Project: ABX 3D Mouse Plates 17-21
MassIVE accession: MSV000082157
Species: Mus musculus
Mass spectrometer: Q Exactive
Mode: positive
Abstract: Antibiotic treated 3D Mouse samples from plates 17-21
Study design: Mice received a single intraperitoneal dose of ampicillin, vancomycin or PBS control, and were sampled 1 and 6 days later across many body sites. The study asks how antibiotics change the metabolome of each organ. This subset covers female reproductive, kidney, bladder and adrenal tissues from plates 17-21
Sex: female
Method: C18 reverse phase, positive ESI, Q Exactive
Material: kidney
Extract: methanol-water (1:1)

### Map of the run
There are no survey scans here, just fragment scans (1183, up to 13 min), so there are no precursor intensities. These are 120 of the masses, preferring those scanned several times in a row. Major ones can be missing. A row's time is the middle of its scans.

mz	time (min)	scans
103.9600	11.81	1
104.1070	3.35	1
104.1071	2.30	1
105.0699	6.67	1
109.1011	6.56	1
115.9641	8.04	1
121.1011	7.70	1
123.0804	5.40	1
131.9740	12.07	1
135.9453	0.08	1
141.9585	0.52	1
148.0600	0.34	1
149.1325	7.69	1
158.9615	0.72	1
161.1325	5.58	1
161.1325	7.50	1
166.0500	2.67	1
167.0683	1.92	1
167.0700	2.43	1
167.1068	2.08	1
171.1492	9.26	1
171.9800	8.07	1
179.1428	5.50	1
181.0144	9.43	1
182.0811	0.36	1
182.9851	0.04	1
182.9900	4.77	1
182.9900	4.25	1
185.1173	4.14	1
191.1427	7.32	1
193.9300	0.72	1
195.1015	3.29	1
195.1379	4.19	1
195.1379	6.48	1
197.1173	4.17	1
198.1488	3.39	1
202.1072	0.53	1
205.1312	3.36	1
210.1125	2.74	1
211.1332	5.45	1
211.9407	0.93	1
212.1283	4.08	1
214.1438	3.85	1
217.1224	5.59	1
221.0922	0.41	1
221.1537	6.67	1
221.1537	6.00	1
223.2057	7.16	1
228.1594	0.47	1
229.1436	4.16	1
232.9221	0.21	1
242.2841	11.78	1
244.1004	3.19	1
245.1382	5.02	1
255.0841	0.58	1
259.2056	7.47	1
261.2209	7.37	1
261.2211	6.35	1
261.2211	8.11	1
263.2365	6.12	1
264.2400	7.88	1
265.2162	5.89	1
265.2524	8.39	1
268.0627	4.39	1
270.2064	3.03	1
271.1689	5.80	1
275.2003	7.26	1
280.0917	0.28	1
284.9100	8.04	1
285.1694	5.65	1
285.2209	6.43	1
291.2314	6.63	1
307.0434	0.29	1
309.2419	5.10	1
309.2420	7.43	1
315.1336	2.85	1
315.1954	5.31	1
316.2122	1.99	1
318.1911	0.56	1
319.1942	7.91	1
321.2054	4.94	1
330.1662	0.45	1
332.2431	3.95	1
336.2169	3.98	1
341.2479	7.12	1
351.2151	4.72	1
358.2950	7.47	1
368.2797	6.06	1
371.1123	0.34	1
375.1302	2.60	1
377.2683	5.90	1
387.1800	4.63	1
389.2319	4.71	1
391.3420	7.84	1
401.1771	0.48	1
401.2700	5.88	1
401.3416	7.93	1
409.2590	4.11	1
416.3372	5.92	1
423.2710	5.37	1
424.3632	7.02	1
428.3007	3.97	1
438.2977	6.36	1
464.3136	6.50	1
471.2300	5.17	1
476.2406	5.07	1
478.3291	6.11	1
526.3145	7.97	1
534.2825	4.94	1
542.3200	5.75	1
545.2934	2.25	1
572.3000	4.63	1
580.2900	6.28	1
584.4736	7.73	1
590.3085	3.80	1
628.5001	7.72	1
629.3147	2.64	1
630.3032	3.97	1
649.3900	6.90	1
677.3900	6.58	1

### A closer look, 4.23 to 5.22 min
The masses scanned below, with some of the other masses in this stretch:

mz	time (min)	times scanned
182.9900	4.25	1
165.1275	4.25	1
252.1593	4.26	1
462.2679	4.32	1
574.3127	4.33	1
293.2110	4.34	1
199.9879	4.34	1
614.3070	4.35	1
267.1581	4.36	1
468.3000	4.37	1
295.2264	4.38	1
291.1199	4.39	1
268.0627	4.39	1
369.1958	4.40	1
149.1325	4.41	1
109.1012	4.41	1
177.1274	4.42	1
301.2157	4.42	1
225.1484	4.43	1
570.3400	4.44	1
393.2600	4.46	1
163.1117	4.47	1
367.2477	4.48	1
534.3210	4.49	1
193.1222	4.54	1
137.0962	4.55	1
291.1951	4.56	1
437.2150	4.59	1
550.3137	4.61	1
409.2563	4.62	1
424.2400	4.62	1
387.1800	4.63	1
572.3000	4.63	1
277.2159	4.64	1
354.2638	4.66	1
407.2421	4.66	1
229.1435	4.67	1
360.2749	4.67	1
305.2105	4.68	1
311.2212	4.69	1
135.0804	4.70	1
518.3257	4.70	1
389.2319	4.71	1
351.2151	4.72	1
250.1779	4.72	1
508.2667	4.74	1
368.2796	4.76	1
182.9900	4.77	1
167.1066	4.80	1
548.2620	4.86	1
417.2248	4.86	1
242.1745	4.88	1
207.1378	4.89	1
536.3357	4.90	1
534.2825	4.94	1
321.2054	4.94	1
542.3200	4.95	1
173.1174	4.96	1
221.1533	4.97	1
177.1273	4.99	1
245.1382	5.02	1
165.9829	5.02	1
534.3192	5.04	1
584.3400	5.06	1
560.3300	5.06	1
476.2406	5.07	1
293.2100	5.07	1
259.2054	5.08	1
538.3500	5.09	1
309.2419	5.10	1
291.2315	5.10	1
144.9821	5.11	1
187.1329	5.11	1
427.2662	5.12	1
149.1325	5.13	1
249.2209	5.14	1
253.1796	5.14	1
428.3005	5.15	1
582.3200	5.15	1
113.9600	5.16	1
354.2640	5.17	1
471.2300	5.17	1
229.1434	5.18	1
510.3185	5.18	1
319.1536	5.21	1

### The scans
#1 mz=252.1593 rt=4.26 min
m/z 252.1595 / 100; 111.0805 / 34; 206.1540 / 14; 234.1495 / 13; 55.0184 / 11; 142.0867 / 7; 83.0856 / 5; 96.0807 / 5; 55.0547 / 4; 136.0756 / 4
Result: C14H22NO3+; most likely C14H21NO3 as [M+H]+. No structure assigned. Confidence 0.81.
Assigned peaks:
252.1595 precursor
234.1495 C14H20NO2+ (H2O lost)
206.1540 C13H20NO+ (CH2O2 lost)
142.0867 C7H12NO2+
136.0756 C8H10NO+
111.0805 C7H11O+
96.0807 C6H10N+
83.0856 C6H11+
55.0547 C4H7+
55.0184 C3H3O+

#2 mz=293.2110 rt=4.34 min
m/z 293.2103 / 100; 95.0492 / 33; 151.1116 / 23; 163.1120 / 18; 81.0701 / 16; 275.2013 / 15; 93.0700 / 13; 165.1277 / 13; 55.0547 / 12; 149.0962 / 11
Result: The ion is C18H29O3+. Confidence 1.00.
Assigned peaks:
293.2103 precursor
275.2013 C18H27O2+ (H2O lost)
165.1277 C11H17O+
163.1120 C11H15O+
151.1116 C10H15O+
149.0962 C10H13O+
95.0492 C6H7O+
93.0700 C7H9+
81.0701 C6H9+
55.0547 C4H7+

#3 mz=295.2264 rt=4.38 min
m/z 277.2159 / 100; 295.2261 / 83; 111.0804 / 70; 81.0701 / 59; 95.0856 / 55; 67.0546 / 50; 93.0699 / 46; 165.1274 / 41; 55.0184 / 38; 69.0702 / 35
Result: The ion is C18H31O3+. Confidence 1.00.
Assigned peaks:
295.2261 precursor
277.2159 C18H29O2+ (H2O lost)
165.1274 C11H17O+
111.0804 C7H11O+
95.0856 C7H11+
93.0699 C7H9+
81.0701 C6H9+
69.0702 C5H9+
67.0546 C5H7+
55.0184 C3H3O+

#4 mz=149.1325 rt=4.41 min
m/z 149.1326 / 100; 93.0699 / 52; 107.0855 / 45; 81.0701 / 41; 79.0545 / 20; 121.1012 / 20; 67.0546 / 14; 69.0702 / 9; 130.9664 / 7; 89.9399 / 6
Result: The ion is C11H17+. Confidence 1.00.
Assigned peaks:
149.1326 precursor
121.1012 C9H13+ (C2H4 lost)
107.0855 C8H11+ (C3H6 lost)
93.0699 C7H9+ (C4H8 lost)
81.0701 C6H9+ (C5H8 lost)
79.0545 C6H7+ (C5H10 lost)
69.0702 C5H9+ (C6H8 lost)
67.0546 C5H7+ (C6H10 lost)

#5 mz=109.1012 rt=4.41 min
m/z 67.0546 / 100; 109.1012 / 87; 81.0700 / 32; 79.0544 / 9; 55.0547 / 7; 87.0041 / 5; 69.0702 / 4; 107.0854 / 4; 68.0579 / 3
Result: The ion is C8H13+. Confidence 1.00.
Assigned peaks:
109.1012 precursor
81.0700 C6H9+ (C2H4 lost)
79.0544 C6H7+ (C2H6 lost)
67.0546 C5H7+ (C3H6 lost)
55.0547 C4H7+ (C4H6 lost)

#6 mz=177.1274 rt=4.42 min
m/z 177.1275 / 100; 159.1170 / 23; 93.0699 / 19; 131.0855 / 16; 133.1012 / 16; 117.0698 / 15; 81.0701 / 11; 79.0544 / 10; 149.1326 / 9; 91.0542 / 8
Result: The ion is C12H17O+. Confidence 1.00.
Assigned peaks:
177.1275 precursor
159.1170 C12H15+ (H2O lost)
149.1326 C11H17+ (CO lost)
133.1012 C10H13+ (C2H4O lost)
131.0855 C10H11+ (C2H6O lost)
117.0698 C9H9+ (C3H8O lost)
93.0699 C7H9+ (C5H8O lost)
91.0542 C7H7+ (C5H10O lost)
81.0701 C6H9+ (C6H8O lost)
79.0544 C6H7+ (C6H10O lost)

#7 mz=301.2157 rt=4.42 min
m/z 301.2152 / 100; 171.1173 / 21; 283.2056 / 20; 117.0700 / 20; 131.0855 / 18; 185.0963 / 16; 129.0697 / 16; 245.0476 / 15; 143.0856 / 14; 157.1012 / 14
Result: The ion is C20H29O2+. Confidence 1.00.
Assigned peaks:
301.2152 precursor
283.2056 C20H27O+ (H2O lost)
185.0963 C13H13O+
171.1173 C13H15+
157.1012 C12H13+
143.0856 C11H11+
131.0855 C10H11+
129.0697 C10H9+
117.0700 C9H9+

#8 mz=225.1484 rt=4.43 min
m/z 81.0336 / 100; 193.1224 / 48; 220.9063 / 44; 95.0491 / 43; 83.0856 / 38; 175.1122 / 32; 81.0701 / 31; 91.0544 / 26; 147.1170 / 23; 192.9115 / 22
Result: C13H21O3+; most likely C13H20O3 as [M+H]+. No structure assigned. Confidence 0.98.
Chance of each structure for C13H20O3 [M+H]+:
methyl 8-(furan-2-yl)octanoate, COC(=O)CCCCCCCc1ccco1: 28%
1-(furan-2-yl)-6-methoxy-6-methylheptan-3-one, COC(C)(C)CCC(=O)CCc1ccco1: 4%
something else: 68%
Assigned peaks:
193.1224 C12H17O2+ (CH4O lost)
175.1122 C12H15O+
147.1170 C11H15+ (C2H6O3 lost)
95.0491 C6H7O+
91.0544 C7H7+
83.0856 C6H11+
81.0701 C6H9+
81.0336 C5H5O+

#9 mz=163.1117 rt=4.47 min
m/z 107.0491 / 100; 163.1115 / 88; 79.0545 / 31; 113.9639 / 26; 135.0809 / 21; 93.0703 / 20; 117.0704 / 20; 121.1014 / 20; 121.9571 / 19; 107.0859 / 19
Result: The ion is C11H15O+. Confidence 0.92.
Assigned peaks:
163.1115 precursor
135.0809 C9H11O+ (C2H4 lost)
121.1014 C9H13+ (C2H2O lost)
117.0704 C9H9+ (C2H6O lost)
107.0859 C8H11+ (C3H4O lost)
107.0491 C7H7O+ (C4H8 lost)
93.0703 C7H9+ (C4H6O lost)
79.0545 C6H7+ (C5H8O lost)

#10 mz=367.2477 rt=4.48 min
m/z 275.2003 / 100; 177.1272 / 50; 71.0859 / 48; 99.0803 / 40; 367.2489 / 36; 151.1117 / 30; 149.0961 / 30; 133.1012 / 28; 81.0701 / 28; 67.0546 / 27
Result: C21H35O5+; most likely C21H34O5 as [M+H]+. No structure assigned. Confidence 0.88.
Assigned peaks:
367.2489 precursor
275.2003 C18H27O2+ (C3H8O3 lost)
177.1272 C12H17O+
151.1117 C10H15O+
149.0961 C10H13O+
133.1012 C10H13+
99.0803 C6H11O+
81.0701 C6H9+
71.0859 C5H11+
67.0546 C5H7+

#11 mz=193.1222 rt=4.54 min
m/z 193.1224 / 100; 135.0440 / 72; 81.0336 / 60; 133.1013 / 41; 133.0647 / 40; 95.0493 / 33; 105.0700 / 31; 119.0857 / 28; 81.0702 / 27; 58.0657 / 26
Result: The ion is C12H17O2+. Confidence 0.98.
Chance of each structure for C12H18O3 [M+H-H2O]+:
2-furan-octanoic acid, O=C(O)CCCCCCCc1ccco1: 46%
Jasmonic acid, CCC=CCC1C(=O)CCC1CC(=O)O: 5%
something else: 49%
Assigned peaks:
193.1224 precursor
135.0440 C8H7O2+ (C4H10 lost)
133.1013 C10H13+ (C2H4O2 lost)
133.0647 C9H9O+ (C3H8O lost)
119.0857 C9H11+ (C3H6O2 lost)
105.0700 C8H9+ (C4H8O2 lost)
95.0493 C6H7O+ (C6H10O lost)
81.0702 C6H9+
81.0336 C5H5O+

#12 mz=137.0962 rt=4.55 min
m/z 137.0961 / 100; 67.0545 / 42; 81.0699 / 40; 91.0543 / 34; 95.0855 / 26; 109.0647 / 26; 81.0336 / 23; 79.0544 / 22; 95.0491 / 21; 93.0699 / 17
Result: The ion is C9H13O+. Confidence 1.00.
Assigned peaks:
137.0961 precursor
109.0647 C7H9O+ (C2H4 lost)
95.0855 C7H11+ (C2H2O lost)
95.0491 C6H7O+ (C3H6 lost)
93.0699 C7H9+ (C2H4O lost)
91.0543 C7H7+ (C2H6O lost)
81.0699 C6H9+ (C3H4O lost)
81.0336 C5H5O+ (C4H8 lost)
79.0544 C6H7+ (C3H6O lost)
67.0545 C5H7+ (C4H6O lost)

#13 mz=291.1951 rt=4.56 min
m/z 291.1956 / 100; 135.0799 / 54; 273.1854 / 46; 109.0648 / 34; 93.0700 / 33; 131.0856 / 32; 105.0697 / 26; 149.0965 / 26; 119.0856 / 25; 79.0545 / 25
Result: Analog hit: FA 18:2;O3 | [M+H-2H2O]+ | delta -2.0157 | -H2. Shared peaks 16, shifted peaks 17. Ion formula C18H27O3+. The link is tentative.
Assigned peaks:
291.1956 precursor
273.1854 C18H25O2+ (H2O lost)
149.0965 C10H13O+
135.0799 C9H11O+
131.0856 C10H11+
119.0856 C9H11+
109.0648 C7H9O+
105.0697 C8H9+
93.0700 C7H9+
79.0545 C6H7+

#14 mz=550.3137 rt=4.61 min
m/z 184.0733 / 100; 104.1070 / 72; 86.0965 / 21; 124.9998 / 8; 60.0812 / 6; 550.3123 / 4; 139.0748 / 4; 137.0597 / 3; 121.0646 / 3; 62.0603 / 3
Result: The ion is C26H49NO9P+. Confidence 0.93.
Assigned peaks:
550.3123 precursor
184.0733 C5H15NO4P+
124.9998 C2H6O4P+
104.1070 C5H14NO+
86.0965 C5H12N+
60.0812 C3H10N+

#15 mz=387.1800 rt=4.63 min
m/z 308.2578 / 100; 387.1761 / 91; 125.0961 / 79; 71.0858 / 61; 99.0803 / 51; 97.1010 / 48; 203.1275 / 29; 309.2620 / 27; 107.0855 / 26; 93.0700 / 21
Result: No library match. Formula: undetermined. Low-mass fragments fit 125.0961 C8H13O+, 107.0855 C8H11+, 99.0803 C6H11O+, 97.1010 C7H13+, 93.0700 C7H9+, 71.0858 C5H11+.

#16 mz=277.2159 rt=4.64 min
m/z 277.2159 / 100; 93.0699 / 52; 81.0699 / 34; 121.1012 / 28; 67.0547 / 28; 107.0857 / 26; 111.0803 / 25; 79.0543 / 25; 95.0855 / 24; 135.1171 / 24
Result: The ion is C18H29O2+. Confidence 1.00.
Assigned peaks:
277.2159 precursor
135.1171 C10H15+
121.1012 C9H13+
111.0803 C7H11O+
107.0857 C8H11+
95.0855 C7H11+
93.0699 C7H9+
81.0699 C6H9+
79.0543 C6H7+
67.0547 C5H7+

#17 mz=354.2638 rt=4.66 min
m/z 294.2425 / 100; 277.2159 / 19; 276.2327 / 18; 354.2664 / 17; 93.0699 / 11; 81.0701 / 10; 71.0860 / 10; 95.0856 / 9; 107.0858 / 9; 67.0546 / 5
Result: The ion is C20H36NO4+. Confidence 1.00.
Assigned peaks:
354.2664 precursor
294.2425 C18H32NO2+ (C2H4O2 lost)
277.2159 C18H29O2+ (C2H7NO2 lost)
276.2327 C18H30NO+ (C2H6O3 lost)
107.0858 C8H11+
95.0856 C7H11+
93.0699 C7H9+
81.0701 C6H9+
71.0860 C5H11+
67.0546 C5H7+

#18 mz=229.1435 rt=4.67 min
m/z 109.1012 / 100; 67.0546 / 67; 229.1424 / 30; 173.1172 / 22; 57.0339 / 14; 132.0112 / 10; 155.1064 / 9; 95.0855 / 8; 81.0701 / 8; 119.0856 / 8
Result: C12H21O4+; most likely C12H20O4 as [M+H]+. No structure assigned. Confidence 0.95.
Assigned peaks:
229.1424 precursor
173.1172 C9H17O3+ (C3H4O lost)
155.1064 C9H15O2+ (C3H6O2 lost)
119.0856 C9H11+
109.1012 C8H13+
95.0855 C7H11+
81.0701 C6H9+
67.0546 C5H7+
57.0339 C3H5O+

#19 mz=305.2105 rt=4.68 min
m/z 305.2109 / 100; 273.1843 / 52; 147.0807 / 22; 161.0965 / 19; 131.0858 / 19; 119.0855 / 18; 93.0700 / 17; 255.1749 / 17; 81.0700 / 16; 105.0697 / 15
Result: The ion is C19H29O3+. Confidence 1.00.
Assigned peaks:
305.2109 precursor
273.1843 C18H25O2+ (CH4O lost)
255.1749 C18H23O+
161.0965 C11H13O+
147.0807 C10H11O+
131.0858 C10H11+
119.0855 C9H11+
105.0697 C8H9+
93.0700 C7H9+
81.0700 C6H9+

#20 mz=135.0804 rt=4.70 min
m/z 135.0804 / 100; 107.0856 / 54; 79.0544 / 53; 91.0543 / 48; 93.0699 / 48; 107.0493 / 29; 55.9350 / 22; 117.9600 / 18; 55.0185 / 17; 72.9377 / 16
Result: The ion is C9H11O+. Confidence 1.00.
Assigned peaks:
135.0804 precursor
107.0856 C8H11+ (CO lost)
107.0493 C7H7O+ (C2H4 lost)
93.0699 C7H9+ (C2H2O lost)
91.0543 C7H7+ (C2H4O lost)
79.0544 C6H7+ (C3H4O lost)
55.0185 C3H3O+ (C6H8 lost)

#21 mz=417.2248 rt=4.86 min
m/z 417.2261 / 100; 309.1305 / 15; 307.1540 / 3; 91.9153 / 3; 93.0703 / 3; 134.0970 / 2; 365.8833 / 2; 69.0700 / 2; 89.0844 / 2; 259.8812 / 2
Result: Tentative composition C22H34NaO6+. This scan alone may not settle the call. Confidence 0.90.
Assigned peaks:
417.2261 precursor
309.1305 C14H22NaO6+
307.1540 C17H23O5+
93.0703 C7H9+
69.0700 C5H9+

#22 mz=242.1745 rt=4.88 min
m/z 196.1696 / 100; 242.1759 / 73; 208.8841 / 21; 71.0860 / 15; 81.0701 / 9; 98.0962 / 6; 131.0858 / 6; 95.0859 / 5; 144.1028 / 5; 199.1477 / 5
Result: C13H24NO3+; most likely C13H23NO3 as [M+H]+. No structure assigned. Confidence 0.82.
Chance of each structure for C13H23NO3 [M+H]+:
1-(2,3-dimethylbutanoylamino)cyclohexane-1-carboxylic acid, CC(C)C(C)C(=O)NC1(C(=O)O)CCCCC1: 19%
1-(hexanoylamino)cyclohexane-1-carboxylic acid, CCCCCC(=O)NC1(C(=O)O)CCCCC1: 15%
1-(4-methylpentanoylamino)cyclohexane-1-carboxylic acid, CC(C)CCC(=O)NC1(C(=O)O)CCCCC1: 6%
1-(3-methylpentanoylamino)cyclohexane-1-carboxylic acid, CCC(C)CC(=O)NC1(C(=O)O)CCCCC1: 4%
something else: 56%
Assigned peaks:
242.1759 precursor
196.1696 C12H22NO+ (CH2O2 lost)
144.1028 C7H14NO2+ (C6H10O lost)
131.0858 C10H11+
98.0962 C6H12N+
95.0859 C7H11+
81.0701 C6H9+
71.0860 C5H11+

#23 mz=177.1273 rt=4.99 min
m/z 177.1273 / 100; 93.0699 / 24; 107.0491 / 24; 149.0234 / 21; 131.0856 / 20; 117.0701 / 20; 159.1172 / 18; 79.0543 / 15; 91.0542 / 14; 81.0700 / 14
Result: The ion is C12H17O+. Confidence 1.00.
Assigned peaks:
177.1273 precursor
159.1172 C12H15+ (H2O lost)
131.0856 C10H11+ (C2H6O lost)
117.0701 C9H9+ (C3H8O lost)
107.0491 C7H7O+ (C5H10 lost)
93.0699 C7H9+ (C5H8O lost)
91.0542 C7H7+ (C5H10O lost)
81.0700 C6H9+ (C6H8O lost)
79.0543 C6H7+ (C6H10O lost)

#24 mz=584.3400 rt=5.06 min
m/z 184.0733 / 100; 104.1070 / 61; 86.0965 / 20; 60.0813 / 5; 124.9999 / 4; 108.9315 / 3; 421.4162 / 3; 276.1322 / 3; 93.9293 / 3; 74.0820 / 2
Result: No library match. Tentative formulas, best first: C28H51NNaO10+, score 0.36. Low-mass fragments fit 104.1070 C5H14NO+, 86.0965 C5H12N+. Possible markers: 104.1070 (choline).

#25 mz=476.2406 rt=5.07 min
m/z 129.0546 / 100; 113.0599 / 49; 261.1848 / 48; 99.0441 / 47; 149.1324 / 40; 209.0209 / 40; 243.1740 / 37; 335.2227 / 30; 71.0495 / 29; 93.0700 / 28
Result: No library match. Tentative formulas, best first: C22H39NO8P+, score 0.77. Top candidate: [M+H]+ of C22H38NO8P. If C22H39NO8P+: peaks explained: 335.2227 C20H31O4+, 261.1848 C17H25O2+, 243.1740 C17H23O+, 209.0209 C6H10O6P+, 149.1324 C11H17+, 129.0546 C6H9O3+, 113.0599 C6H9O2+, 99.0441 C5H7O2+, 93.0700 C7H9+, 71.0495 C4H7O+. Neutral losses: C2H8NO4P to 335.2227.

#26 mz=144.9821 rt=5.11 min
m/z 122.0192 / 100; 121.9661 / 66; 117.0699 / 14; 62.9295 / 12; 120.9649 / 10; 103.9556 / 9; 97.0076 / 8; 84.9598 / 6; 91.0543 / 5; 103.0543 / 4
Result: Probably not a sample metabolite as such: iron adduct ion, FeC3H7NO2+. This scan alone may not settle the call. Confidence 0.94.

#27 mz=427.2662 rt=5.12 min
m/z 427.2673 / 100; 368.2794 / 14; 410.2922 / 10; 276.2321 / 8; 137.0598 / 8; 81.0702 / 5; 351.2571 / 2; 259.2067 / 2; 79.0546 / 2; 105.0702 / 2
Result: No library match. Formula: undetermined. Low-mass fragments fit 105.0702 C8H9+, 81.0702 C6H9+, 79.0546 C6H7+.

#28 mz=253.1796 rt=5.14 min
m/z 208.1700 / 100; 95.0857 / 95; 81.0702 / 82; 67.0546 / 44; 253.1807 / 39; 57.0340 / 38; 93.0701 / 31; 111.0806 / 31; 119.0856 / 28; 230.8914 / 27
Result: The ion is C15H25O3+. Confidence 1.00.
Assigned peaks:
253.1807 precursor
119.0856 C9H11+
111.0806 C7H11O+
95.0857 C7H11+
93.0701 C7H9+
81.0702 C6H9+
67.0546 C5H7+
57.0340 C3H5O+

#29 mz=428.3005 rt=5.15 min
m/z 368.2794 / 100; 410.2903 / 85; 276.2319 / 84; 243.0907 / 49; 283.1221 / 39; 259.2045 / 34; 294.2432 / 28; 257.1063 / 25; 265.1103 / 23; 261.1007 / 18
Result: Tentative composition C23H42NO6+. Confidence 0.54.
Assigned peaks:
410.2903 C23H40NO5+ (H2O lost)
368.2794 C21H38NO4+ (C2H4O2 lost)
294.2432 C18H32NO2+
276.2319 C18H30NO+

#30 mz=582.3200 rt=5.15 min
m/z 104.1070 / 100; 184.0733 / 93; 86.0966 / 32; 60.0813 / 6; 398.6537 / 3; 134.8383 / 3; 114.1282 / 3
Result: Tentative composition C30H49NO8P+. Confidence 0.76. Likely class: Glycerophospholipids.
Assigned peaks:
184.0733 C5H15NO4P+
104.1070 C5H14NO+
86.0966 C5H12N+
60.0813 C3H10N+

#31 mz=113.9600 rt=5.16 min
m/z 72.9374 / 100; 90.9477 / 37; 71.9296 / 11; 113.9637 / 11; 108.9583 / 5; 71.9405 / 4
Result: Likely inorganic or metal-containing ion. Confidence 0.80.

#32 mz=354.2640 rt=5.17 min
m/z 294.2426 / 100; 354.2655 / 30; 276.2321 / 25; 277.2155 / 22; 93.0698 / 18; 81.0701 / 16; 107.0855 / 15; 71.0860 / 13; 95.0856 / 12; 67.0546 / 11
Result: The ion is C20H36NO4+. Confidence 1.00.
Assigned peaks:
354.2655 precursor
294.2426 C18H32NO2+ (C2H4O2 lost)
277.2155 C18H29O2+ (C2H7NO2 lost)
276.2321 C18H30NO+ (C2H6O3 lost)
107.0855 C8H11+
95.0856 C7H11+
93.0698 C7H9+
81.0701 C6H9+
71.0860 C5H11+
67.0546 C5H7+

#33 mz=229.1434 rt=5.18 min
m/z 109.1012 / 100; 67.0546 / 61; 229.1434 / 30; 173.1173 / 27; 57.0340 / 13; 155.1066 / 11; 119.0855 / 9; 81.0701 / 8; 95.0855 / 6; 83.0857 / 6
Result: C12H21O4+; most likely C12H20O4 as [M+H]+. No structure assigned. Confidence 0.96.
Assigned peaks:
229.1434 precursor
173.1173 C9H17O3+ (C3H4O lost)
155.1066 C9H15O2+ (C3H6O2 lost)
119.0855 C9H11+
109.1012 C8H13+
95.0855 C7H11+
83.0857 C6H11+
81.0701 C6H9+
67.0546 C5H7+
57.0340 C3H5O+

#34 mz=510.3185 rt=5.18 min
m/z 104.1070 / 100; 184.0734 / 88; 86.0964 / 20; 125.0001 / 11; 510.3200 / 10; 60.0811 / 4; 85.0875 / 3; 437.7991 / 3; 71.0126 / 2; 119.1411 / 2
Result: A weak lead: LPC 16:1;O, C24H48NO8P, [M+H]+. Confidence 0.95.
Assigned peaks:
510.3200 precursor
184.0734 C5H15NO4P+
125.0001 C2H6O4P+
104.1070 C5H14NO+
86.0964 C5H12N+

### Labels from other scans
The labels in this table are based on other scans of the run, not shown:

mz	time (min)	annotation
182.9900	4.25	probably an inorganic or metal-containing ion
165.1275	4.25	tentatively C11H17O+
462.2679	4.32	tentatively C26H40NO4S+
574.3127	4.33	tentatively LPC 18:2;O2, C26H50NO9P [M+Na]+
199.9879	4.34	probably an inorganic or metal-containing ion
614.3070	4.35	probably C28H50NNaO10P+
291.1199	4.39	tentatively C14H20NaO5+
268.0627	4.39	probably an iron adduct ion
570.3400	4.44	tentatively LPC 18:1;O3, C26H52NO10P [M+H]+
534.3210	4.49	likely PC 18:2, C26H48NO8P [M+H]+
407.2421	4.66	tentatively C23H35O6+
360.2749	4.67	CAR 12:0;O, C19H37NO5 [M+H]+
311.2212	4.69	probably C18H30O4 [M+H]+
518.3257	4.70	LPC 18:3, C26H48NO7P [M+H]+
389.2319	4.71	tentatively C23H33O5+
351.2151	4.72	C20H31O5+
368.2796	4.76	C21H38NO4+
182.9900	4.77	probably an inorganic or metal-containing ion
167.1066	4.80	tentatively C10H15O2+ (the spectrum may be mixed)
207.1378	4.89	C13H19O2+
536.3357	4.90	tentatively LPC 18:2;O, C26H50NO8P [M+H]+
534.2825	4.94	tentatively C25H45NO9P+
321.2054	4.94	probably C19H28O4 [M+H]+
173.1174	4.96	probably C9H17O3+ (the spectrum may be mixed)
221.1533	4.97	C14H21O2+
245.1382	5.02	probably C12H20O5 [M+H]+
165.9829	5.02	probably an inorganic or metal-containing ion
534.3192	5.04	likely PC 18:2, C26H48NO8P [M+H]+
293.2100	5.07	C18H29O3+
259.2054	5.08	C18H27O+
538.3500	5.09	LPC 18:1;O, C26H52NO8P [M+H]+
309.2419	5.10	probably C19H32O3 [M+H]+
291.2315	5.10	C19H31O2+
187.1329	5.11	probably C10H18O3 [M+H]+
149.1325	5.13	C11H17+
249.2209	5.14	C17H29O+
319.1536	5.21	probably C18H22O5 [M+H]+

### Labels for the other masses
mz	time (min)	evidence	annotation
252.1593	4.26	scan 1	probably C14H21NO3 [M+H]+
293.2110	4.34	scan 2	C18H29O3+
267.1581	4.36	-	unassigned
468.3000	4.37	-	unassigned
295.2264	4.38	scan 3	C18H31O3+
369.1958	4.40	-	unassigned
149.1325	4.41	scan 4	C11H17+
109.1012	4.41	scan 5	C8H13+
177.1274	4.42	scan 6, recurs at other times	C12H17O+ (perhaps background, or a peak's tail)
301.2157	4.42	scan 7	C20H29O2+
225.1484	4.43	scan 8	probably C13H20O3 [M+H]+
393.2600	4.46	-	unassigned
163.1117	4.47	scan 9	C11H15O+
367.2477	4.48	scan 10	probably C21H34O5 [M+H]+
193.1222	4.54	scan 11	C12H17O2+
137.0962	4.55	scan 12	C9H13O+
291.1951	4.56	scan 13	C18H27O3+
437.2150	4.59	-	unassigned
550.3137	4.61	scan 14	C26H49NO9P+
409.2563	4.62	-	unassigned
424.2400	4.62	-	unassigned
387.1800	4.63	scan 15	unassigned
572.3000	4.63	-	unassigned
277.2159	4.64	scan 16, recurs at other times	C18H29O2+ (perhaps background, or a peak's tail)
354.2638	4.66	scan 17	C20H36NO4+
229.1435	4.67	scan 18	probably C12H20O4 [M+H]+
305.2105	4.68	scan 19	C19H29O3+
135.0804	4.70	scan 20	C9H11O+
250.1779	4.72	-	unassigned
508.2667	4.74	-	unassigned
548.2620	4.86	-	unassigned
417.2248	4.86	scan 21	tentatively C22H34NaO6+
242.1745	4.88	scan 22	probably C13H23NO3 [M+H]+
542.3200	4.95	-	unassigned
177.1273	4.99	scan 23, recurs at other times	C12H17O+ (perhaps background, or a peak's tail)
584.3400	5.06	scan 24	unassigned
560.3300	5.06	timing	probably [M+Na]+ of the molecule that gives 538.3500 (LPC 18:1;O)
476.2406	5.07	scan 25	unassigned
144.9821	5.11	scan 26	probably an iron adduct ion
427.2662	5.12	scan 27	unassigned
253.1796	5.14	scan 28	C15H25O3+
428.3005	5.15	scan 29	tentatively C23H42NO6+
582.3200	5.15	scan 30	tentatively C30H49NO8P+
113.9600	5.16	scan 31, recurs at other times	probably an inorganic or metal-containing ion (perhaps background, or a peak's tail)
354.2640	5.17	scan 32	C20H36NO4+
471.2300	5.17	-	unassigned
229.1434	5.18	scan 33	probably C12H20O4 [M+H]+
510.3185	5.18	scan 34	tentatively LPC 16:1;O, C24H48NO8P [M+H]+

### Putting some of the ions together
- At 5.09 min, 2 masses probably come from one molecule, LPC 18:1;O (C26H52NO8P): 538.3500 [M+H]+ and 560.3300 [M+Na]+.